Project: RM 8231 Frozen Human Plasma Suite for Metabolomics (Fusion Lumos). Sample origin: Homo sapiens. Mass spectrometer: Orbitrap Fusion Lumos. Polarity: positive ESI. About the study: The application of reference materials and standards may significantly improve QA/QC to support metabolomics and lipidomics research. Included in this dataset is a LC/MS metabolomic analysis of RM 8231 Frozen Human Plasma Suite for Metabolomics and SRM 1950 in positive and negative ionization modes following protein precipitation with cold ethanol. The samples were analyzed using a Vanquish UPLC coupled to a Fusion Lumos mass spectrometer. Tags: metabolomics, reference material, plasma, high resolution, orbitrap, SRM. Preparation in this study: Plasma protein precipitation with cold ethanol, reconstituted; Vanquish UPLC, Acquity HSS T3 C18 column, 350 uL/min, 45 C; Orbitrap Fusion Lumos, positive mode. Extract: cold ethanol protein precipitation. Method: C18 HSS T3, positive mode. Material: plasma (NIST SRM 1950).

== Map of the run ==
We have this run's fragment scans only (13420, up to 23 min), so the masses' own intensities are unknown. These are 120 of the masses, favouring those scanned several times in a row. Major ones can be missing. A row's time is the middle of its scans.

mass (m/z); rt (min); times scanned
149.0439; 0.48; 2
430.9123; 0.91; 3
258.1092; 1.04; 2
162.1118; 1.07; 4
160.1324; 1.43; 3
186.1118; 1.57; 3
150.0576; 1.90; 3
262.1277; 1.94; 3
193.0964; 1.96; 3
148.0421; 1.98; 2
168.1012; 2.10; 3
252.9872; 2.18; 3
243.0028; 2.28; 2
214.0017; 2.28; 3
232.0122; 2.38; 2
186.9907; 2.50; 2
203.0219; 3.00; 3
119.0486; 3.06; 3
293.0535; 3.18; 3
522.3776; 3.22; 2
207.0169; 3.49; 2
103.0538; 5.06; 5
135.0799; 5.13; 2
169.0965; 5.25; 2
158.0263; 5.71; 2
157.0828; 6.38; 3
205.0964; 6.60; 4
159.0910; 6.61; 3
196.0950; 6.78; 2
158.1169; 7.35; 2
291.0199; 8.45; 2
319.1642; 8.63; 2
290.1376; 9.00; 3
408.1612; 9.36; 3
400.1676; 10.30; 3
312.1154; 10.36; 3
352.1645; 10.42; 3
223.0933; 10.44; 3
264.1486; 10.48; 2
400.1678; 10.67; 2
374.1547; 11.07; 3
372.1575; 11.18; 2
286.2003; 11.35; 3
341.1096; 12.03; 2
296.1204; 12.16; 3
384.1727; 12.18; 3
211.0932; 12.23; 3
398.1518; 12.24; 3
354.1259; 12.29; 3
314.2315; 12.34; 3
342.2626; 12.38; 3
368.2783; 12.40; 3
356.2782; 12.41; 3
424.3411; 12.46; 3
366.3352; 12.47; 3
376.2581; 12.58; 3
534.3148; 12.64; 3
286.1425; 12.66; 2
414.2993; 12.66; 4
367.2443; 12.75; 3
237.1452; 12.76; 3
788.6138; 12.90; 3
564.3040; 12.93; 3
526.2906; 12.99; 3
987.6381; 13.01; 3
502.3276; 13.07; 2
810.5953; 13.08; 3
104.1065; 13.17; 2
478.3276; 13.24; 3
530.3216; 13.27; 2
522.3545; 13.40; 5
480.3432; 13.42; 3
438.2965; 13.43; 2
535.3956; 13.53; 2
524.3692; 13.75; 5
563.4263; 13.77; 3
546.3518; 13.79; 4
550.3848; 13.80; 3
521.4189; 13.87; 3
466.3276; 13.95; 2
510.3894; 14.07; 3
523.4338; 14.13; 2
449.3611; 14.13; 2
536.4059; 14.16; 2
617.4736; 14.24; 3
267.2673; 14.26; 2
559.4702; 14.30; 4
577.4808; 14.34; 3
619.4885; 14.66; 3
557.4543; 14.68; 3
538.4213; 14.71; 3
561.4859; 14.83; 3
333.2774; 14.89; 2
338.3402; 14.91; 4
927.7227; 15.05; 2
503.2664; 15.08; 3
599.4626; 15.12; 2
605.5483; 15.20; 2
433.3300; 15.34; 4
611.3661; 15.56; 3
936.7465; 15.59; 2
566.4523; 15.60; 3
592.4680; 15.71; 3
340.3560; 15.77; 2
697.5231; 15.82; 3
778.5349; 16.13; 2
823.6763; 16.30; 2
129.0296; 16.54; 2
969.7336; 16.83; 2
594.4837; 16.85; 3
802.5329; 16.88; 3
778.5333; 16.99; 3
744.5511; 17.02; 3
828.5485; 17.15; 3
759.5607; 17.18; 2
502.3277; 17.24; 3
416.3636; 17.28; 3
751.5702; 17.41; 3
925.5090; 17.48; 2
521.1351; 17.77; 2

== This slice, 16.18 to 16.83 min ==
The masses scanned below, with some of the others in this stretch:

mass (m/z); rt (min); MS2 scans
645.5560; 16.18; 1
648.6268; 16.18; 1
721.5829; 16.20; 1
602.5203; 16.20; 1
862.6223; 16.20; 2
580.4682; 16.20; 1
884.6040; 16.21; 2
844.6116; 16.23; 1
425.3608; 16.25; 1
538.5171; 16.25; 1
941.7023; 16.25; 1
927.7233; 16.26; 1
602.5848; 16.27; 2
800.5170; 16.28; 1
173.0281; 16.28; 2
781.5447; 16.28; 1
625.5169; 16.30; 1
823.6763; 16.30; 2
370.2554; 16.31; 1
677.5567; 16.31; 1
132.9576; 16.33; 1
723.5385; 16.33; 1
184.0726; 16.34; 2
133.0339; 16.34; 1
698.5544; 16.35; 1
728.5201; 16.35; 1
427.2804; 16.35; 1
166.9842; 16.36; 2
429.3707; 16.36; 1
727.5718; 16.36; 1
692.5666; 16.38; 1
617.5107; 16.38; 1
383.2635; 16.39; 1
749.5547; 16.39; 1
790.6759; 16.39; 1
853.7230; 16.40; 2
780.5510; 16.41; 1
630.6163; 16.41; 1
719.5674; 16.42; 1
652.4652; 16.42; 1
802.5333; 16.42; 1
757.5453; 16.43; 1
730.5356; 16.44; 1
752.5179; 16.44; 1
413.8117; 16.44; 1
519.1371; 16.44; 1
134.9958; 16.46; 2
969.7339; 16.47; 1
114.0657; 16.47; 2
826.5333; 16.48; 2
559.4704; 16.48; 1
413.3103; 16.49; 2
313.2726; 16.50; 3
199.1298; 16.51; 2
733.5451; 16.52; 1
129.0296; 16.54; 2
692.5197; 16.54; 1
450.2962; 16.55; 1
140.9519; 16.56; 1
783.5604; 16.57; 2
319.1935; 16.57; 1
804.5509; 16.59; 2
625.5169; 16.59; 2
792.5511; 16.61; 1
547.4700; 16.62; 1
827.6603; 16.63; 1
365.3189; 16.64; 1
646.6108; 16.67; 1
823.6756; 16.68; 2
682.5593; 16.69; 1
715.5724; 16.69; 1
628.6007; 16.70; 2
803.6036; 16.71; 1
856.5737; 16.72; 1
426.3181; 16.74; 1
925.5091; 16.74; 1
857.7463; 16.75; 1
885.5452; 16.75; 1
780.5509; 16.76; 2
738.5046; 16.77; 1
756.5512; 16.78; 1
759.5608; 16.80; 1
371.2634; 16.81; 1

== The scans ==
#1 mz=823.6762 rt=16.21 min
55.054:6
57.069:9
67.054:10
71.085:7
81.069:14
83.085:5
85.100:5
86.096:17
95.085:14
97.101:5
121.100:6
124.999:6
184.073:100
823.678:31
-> Fragments with one fitting formula: 121.100 C9H13+, 95.085 C7H11+, 86.096 C5H12N+, 81.069 C6H9+, 71.085 C5H11+, 67.054 C5H7+, 57.069 C4H9+, 55.054 C4H7+.

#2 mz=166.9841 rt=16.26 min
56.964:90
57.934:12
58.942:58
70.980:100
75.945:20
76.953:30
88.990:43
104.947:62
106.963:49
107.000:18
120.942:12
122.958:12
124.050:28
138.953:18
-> Reads as inorganic or metal-containing ion.

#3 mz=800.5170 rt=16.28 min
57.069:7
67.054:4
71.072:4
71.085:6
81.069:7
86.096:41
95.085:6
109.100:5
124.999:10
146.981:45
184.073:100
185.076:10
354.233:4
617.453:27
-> Ion formula probably C44H76NNaO8P+. Class: Glycerophospholipids.
Peaks: 617.453: C41H61O4+ | 146.981: C2H5NaO4P+ | 109.100: C8H13+ | 95.085: C7H11+ | 86.096: C5H12N+ | 81.069: C6H9+ | 71.085: C5H11+ | 67.054: C5H7+ | 57.069: C4H9+

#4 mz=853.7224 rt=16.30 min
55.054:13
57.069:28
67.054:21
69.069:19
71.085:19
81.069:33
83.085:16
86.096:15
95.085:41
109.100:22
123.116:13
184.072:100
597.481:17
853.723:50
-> Fragments with one fitting formula: 123.116 C9H15+, 109.100 C8H13+, 95.085 C7H11+, 86.096 C5H12N+, 83.085 C6H11+, 81.069 C6H9+, 71.085 C5H11+, 69.069 C5H9+, 67.054 C5H7+, 57.069 C4H9+, 55.054 C4H7+.

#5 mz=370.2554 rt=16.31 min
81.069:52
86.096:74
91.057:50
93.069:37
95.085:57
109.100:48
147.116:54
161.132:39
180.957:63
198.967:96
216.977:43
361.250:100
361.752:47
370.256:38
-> Ion formula probably C20H36NO5+.
Peaks: 370.256: precursor | 161.132: C12H17+ | 147.116: C11H15+ | 109.100: C8H13+ | 95.085: C7H11+ | 93.069: C7H9+ | 81.069: C6H9+

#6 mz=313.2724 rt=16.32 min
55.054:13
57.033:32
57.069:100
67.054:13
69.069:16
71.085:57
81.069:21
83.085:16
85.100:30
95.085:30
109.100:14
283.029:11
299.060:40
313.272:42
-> Tentatively the lipid MG 16:0 (C19H38O4, [M+H-H2O]+).
Peaks: 313.272: precursor | 109.100: C8H13+ | 95.085: C7H11+ | 85.100: C6H13+ | 83.085: C6H11+ | 81.069: C6H9+ | 71.085: C5H11+ | 69.069: C5H9+ | 67.054: C5H7+ | 57.069: C4H9+ | 57.033: C3H5O+ | 55.054: C4H7+

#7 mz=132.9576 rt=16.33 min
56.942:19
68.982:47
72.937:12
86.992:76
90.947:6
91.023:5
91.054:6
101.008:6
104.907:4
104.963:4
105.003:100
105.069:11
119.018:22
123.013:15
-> Mass differences fit C2H4O2 to 72.937.

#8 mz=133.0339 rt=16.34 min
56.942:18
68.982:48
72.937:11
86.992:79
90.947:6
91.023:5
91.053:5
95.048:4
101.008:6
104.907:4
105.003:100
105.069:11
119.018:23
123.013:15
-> Probably not a sample metabolite as such: magnesium adduct ion, MgC3H9O4+.

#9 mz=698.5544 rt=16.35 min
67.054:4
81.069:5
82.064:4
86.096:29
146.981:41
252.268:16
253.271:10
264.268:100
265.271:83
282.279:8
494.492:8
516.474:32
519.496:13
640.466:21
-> Lipid: HexCer 18:1;O2/16:1 (C40H75NO8, [M+H]+).
Peaks: 516.474: C34H62NO2+ | 264.268: C18H34N+ | 252.268: C17H34N+ | 82.064: C5H8N+ | 81.069: C6H9+ | 67.054: C5H7+

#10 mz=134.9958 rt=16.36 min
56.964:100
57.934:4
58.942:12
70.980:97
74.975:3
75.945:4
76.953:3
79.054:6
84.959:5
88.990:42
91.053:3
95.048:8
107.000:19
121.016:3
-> Probably not a sample metabolite as such: calcium adduct ion, CaC2H7O4+.

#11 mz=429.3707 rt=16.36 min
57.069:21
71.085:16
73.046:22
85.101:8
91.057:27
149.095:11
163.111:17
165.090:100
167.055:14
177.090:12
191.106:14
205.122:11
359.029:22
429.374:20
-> Ion formula probably C29H49O2+.
Structure candidates, most likely first: 0.14 Cc1c(C)c2c(c(C)c1O)C=CC(C)(CCCC(C)CCCC(C)CCCC(C)C)O2 as [M+H]+ | 0.09 Cc1c(C)c2c(c(C)c1O)CCC(C)(CCCC(C)CCCC(C)CCCC(C)(C)O)O2 as [M+H-H2O]+ | 0.77 other
Peaks: 429.374: precursor | 205.122: C13H17O2+ | 191.106: C12H15O2+ | 177.090: C11H13O2+ | 165.090: C10H13O2+ | 163.111: C11H15O+ | 149.095: C10H13O+ | 85.101: C6H13+ | 71.085: C5H11+ | 57.069: C4H9+

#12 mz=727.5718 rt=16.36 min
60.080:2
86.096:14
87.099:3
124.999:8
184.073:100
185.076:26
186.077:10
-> [M+H]+ of SM 36:3;O2, C41H79N2O6P (rule-based lipid annotation). Only the total of carbons and double bonds is known.
Peaks: 184.073: C5H15NO4P+ | 124.999: C2H6O4P+ | 86.096: C5H12N+

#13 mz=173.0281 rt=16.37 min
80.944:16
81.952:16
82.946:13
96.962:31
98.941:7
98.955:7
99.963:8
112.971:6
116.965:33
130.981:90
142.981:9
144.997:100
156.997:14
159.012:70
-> Reads as inorganic or metal-containing ion. A better scan would help confirm this.

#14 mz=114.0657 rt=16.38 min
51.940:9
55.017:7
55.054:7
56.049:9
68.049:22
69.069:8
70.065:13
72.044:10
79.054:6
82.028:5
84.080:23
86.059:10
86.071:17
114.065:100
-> C4H8N3O+; most likely C4H7N3O as [M+H]+. No structure assigned.

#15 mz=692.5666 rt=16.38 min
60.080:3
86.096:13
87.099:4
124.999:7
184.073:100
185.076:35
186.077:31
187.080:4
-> Candidate ion formulas, none certain: C37H79N3O6P+ 0.18. Fragments with one fitting formula: 86.096 C5H12N+.

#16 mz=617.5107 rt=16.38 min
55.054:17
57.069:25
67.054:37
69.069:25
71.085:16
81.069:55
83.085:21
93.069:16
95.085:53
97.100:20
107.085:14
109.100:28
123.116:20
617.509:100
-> Ion formula probably C39H69O5+.
Peaks: 617.509: precursor | 123.116: C9H15+ | 109.100: C8H13+ | 107.085: C8H11+ | 97.100: C7H13+ | 95.085: C7H11+ | 93.069: C7H9+ | 83.085: C6H11+ | 81.069: C6H9+ | 71.085: C5H11+ | 69.069: C5H9+ | 67.054: C5H7+ | 57.069: C4H9+ | 55.054: C4H7+

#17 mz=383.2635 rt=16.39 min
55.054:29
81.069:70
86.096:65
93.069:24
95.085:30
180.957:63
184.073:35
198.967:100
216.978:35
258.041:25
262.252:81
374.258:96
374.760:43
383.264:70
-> Fragments with one fitting formula: 95.085 C7H11+, 93.069 C7H9+, 86.096 C5H12N+, 81.069 C6H9+, 55.054 C4H7+.

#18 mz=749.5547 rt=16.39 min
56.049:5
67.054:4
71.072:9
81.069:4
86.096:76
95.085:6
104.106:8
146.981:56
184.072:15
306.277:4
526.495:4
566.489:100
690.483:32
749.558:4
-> Elutes with scan 12, and together they fit one molecule, C41H79N2O6P, as [M+H]+ there and [M+Na]+ here. So this ion is probably C41H79N2NaO6P+.
Peaks: 749.558: precursor | 566.489: C38H64NO2+ | 526.495: C36H64NO+ | 146.981: C2H5NaO4P+ | 104.106: C5H14NO+ | 95.085: C7H11+ | 86.096: C5H12N+ | 56.049: C3H6N+

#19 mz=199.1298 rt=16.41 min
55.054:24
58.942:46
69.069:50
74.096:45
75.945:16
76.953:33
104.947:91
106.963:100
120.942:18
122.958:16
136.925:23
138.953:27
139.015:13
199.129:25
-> Fragments with one fitting formula: 74.096 C4H12N+.

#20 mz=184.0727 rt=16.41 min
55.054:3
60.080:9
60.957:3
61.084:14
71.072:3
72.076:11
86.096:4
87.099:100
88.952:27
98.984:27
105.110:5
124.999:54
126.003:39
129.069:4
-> The ion is C5H15NO4P+. Possibly formed in the source. Much of the strong signal is not assigned to this ion.

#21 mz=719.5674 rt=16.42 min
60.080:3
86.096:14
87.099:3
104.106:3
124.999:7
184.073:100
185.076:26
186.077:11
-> C39H80N2O7P+; most likely C39H79N2O7P as [M+H]+. No structure assigned.
Peaks: 184.073: C5H15NO4P+ | 124.999: C2H6O4P+ | 86.096: C5H12N+

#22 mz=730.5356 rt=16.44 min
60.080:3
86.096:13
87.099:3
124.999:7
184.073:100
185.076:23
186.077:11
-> Level 3: PC 32:2 | C40H76NO8P | [M+H]+.
Peaks: 184.073: C5H15NO4P+ | 124.999: C2H6O4P+ | 86.096: C5H12N+

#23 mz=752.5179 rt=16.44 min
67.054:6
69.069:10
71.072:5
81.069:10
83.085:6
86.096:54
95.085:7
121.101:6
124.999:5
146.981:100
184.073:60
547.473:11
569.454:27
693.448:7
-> Comes out with scan 22, and the two masses fit one molecule, C40H76NO8P, as [M+H]+ there and [M+Na]+ here. That would make the ion C40H76NNaO8P+.
Peaks: 569.454: C37H61O4+ | 547.473: C38H61NO+• | 146.981: C2H5NaO4P+ | 121.101: C9H13+ | 95.085: C7H11+ | 86.096: C5H12N+ | 83.085: C6H11+ | 81.069: C6H9+ | 69.069: C5H9+ | 67.054: C5H7+

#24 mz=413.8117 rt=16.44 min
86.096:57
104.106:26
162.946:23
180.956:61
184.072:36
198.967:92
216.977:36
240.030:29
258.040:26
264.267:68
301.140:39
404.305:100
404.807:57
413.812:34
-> Fragments with one fitting formula: 104.106 C5H14NO+, 86.096 C5H12N+.

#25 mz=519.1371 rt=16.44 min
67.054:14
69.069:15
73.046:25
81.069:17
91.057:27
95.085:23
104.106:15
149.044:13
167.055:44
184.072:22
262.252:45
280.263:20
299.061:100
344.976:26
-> Fragments with one fitting formula: 104.106 C5H14NO+, 95.085 C7H11+, 81.069 C6H9+, 69.069 C5H9+, 67.054 C5H7+.

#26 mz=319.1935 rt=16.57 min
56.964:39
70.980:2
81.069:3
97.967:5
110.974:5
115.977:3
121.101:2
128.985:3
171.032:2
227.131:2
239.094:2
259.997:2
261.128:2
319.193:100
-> Fragments with one fitting formula: 121.101 C9H13+, 81.069 C6H9+.

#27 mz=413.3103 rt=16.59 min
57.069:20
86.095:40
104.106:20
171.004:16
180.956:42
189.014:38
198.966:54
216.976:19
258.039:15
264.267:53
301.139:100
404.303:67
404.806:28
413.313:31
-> Fragments with one fitting formula: 104.106 C5H14NO+, 86.095 C5H12N+, 57.069 C4H9+.

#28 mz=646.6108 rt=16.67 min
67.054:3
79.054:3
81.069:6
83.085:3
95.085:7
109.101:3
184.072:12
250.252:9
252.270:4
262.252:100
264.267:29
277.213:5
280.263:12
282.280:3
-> C42H80NO3+; most likely C42H79NO3 as [M+H]+. No structure assigned.
Peaks: 264.267: C18H34N+ | 262.252: C18H32N+ | 95.085: C7H11+ | 81.069: C6H9+

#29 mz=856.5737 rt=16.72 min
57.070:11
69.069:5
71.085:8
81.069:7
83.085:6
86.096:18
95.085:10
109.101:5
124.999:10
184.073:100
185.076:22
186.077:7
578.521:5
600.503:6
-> Ion formula probably C50H81NO8P+. The selected precursor is its M+2 isotope peak.

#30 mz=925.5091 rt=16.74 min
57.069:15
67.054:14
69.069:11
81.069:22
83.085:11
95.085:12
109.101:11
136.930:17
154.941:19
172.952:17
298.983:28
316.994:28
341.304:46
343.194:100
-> Fragments with one fitting formula: 109.101 C8H13+, 95.085 C7H11+, 83.085 C6H11+, 81.069 C6H9+, 69.069 C5H9+, 67.054 C5H7+, 57.069 C4H9+.

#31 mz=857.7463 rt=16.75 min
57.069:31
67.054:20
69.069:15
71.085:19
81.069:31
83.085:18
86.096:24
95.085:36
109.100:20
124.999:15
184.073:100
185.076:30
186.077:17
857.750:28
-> Fragments are those of a sphingomyelin. Mass fits SM 45:1;O2, C50H101N2O6P, as [M+H]+.
Peaks: 857.750: precursor | 184.073: C5H15NO4P+ | 124.999: C2H6O4P+ | 109.100: C8H13+ | 95.085: C7H11+ | 86.096: C5H12N+ | 83.085: C6H11+ | 81.069: C6H9+ | 71.085: C5H11+ | 69.069: C5H9+ | 67.054: C5H7+ | 57.069: C4H9+

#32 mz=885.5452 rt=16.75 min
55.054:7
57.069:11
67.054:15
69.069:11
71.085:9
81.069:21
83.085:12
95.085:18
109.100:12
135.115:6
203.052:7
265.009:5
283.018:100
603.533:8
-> C45H83NaO13P+; most likely C45H83O13P as [M+Na]+. No structure assigned. Class: Glycerophospholipids.
Peaks: 283.018: C6H13NaO9P+ | 203.052: C6H12NaO6+ | 135.115: C10H15+ | 109.100: C8H13+ | 95.085: C7H11+ | 83.085: C6H11+ | 81.069: C6H9+ | 71.085: C5H11+ | 69.069: C5H9+ | 67.054: C5H7+ | 57.069: C4H9+ | 55.054: C4H7+

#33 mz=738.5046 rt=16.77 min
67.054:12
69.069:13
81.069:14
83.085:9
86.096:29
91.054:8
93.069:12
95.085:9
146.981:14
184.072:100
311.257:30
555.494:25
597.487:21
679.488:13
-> The ion is C41H73NO8P+. Class: Glycerophospholipids.
Peaks: 679.488: C39H70NO6P+• | 555.494: C34H67O5+ | 311.257: C19H35O3+ | 184.072: C5H15NO4P+ | 95.085: C7H11+ | 93.069: C7H9+ | 91.054: C7H7+ | 86.096: C5H12N+ | 83.085: C6H11+ | 81.069: C6H9+ | 69.069: C5H9+ | 67.054: C5H7+

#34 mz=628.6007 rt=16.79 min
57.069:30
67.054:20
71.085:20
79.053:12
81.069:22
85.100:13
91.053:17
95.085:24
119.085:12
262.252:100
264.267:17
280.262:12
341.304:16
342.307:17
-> Tentatively the lipid Cer 42:3;O2 (C42H79NO3, [M+H-H2O]+). A better scan would help confirm this.
Peaks: 280.262: C18H34NO+ | 264.267: C18H34N+ | 262.252: C18H32N+ | 119.085: C9H11+ | 95.085: C7H11+ | 91.053: C7H7+ | 85.100: C6H13+ | 81.069: C6H9+ | 79.053: C6H7+ | 71.085: C5H11+ | 67.054: C5H7+ | 57.069: C4H9+

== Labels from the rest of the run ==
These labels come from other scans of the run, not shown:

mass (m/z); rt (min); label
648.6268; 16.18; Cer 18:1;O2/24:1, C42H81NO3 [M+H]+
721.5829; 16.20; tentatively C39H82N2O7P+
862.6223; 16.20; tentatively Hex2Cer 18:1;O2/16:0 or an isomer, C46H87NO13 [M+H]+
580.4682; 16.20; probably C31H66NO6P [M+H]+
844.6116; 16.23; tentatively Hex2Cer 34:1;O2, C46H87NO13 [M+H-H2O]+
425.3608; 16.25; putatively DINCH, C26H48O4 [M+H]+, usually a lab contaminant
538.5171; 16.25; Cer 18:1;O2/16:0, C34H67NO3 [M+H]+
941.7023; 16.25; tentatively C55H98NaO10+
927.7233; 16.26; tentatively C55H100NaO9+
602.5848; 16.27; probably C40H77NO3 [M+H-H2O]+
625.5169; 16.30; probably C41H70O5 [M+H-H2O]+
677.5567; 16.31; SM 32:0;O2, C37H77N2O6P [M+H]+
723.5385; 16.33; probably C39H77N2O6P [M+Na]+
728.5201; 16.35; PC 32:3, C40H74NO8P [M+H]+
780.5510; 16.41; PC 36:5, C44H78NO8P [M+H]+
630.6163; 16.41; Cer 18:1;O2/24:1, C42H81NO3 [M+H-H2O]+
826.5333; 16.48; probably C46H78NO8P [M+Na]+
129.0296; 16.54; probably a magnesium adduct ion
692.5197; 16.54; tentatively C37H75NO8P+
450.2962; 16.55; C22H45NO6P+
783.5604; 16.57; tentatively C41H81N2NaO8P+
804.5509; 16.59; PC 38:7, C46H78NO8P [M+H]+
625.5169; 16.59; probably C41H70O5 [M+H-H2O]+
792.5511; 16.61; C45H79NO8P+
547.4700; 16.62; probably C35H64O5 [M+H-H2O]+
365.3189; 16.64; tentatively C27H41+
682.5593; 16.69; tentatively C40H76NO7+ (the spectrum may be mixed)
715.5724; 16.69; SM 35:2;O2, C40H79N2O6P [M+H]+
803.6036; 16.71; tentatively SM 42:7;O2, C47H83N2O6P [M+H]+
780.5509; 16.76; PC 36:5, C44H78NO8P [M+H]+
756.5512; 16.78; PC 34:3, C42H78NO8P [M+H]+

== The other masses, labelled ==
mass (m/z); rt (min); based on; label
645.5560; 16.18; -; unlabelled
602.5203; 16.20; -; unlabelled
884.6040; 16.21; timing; probably [M+Na]+ of the molecule that gives 862.6223 (tentatively Hex2Cer 18:1;O2/16:0 or an isomer)
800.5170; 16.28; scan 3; tentatively C44H76NNaO8P+
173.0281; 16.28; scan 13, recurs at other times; probably an inorganic or metal-containing ion (perhaps background, or a peak's tail)
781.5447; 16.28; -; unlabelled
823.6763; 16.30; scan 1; unlabelled
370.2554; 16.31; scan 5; tentatively C20H36NO5+
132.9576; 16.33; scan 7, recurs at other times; unlabelled (perhaps background, or a peak's tail)
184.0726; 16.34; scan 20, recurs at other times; probably C5H15NO4P+ (the spectrum may be mixed) (perhaps background, or a peak's tail)
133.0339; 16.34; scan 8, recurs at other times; probably a magnesium adduct ion (perhaps background, or a peak's tail)
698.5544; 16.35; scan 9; HexCer 18:1;O2/16:1, C40H75NO8 [M+H]+
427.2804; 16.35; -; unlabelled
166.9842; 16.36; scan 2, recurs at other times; probably an inorganic or metal-containing ion (perhaps background, or a peak's tail)
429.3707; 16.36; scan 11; tentatively C29H49O2+
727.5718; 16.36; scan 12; SM 36:3;O2, C41H79N2O6P [M+H]+
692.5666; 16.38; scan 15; unlabelled
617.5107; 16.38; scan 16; tentatively C39H69O5+
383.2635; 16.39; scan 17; unlabelled
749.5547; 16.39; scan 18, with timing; probably [M+Na]+ of the molecule that gives 727.5718 (SM 36:3;O2)
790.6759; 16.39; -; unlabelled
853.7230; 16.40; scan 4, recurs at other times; unlabelled (perhaps background, or a peak's tail)
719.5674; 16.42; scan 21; probably C39H79N2O7P [M+H]+
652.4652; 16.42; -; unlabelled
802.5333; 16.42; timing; probably [M+Na]+ of the molecule that gives 780.5510 (PC 36:5)
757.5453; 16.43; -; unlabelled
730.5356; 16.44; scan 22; PC 32:2, C40H76NO8P [M+H]+
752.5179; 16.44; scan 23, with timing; probably [M+Na]+ of the molecule that gives 730.5356 (PC 32:2)
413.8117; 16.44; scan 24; unlabelled
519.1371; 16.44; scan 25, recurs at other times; unlabelled (perhaps background, or a peak's tail)
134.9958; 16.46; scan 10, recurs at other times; probably a calcium adduct ion (perhaps background, or a peak's tail)
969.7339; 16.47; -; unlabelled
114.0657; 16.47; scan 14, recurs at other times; probably C4H7N3O [M+H]+ (perhaps background, or a peak's tail)
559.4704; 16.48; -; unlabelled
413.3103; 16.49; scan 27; unlabelled
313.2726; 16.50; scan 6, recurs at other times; tentatively MG 16:0, C19H38O4 [M+H-H2O]+ (perhaps background, or a peak's tail)
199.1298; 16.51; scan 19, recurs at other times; unlabelled (perhaps background, or a peak's tail)
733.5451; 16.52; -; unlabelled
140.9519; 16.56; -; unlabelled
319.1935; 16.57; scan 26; unlabelled
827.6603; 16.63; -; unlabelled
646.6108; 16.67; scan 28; probably C42H79NO3 [M+H]+
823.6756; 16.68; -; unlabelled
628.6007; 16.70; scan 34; tentatively Cer 42:3;O2, C42H79NO3 [M+H-H2O]+
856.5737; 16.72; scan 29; perhaps an isotope peak of C50H81NO8P+
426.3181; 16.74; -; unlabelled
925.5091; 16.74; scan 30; unlabelled
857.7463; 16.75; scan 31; SM 45:1;O2, C50H101N2O6P [M+H]+
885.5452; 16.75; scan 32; probably C45H83O13P [M+Na]+
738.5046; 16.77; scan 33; C41H73NO8P+
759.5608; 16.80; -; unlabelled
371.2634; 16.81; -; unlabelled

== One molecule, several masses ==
- At 16.20 min, 2 masses probably come from one molecule, tentatively Hex2Cer 18:1;O2/16:0 or an isomer (C46H87NO13): 862.6223 [M+H]+ and 884.6040 [M+Na]+.
- At 16.36 min, 2 masses probably come from one molecule, SM 36:3;O2 (C41H79N2O6P): 727.5718 [M+H]+ and 749.5547 [M+Na]+.
- At 16.41 min, 2 masses probably come from one molecule, PC 36:5 (C44H78NO8P): 780.5510 [M+H]+ and 802.5333 [M+Na]+.
- At 16.44 min, 2 masses probably come from one molecule, PC 32:2 (C40H76NO8P): 730.5356 [M+H]+ and 752.5179 [M+Na]+.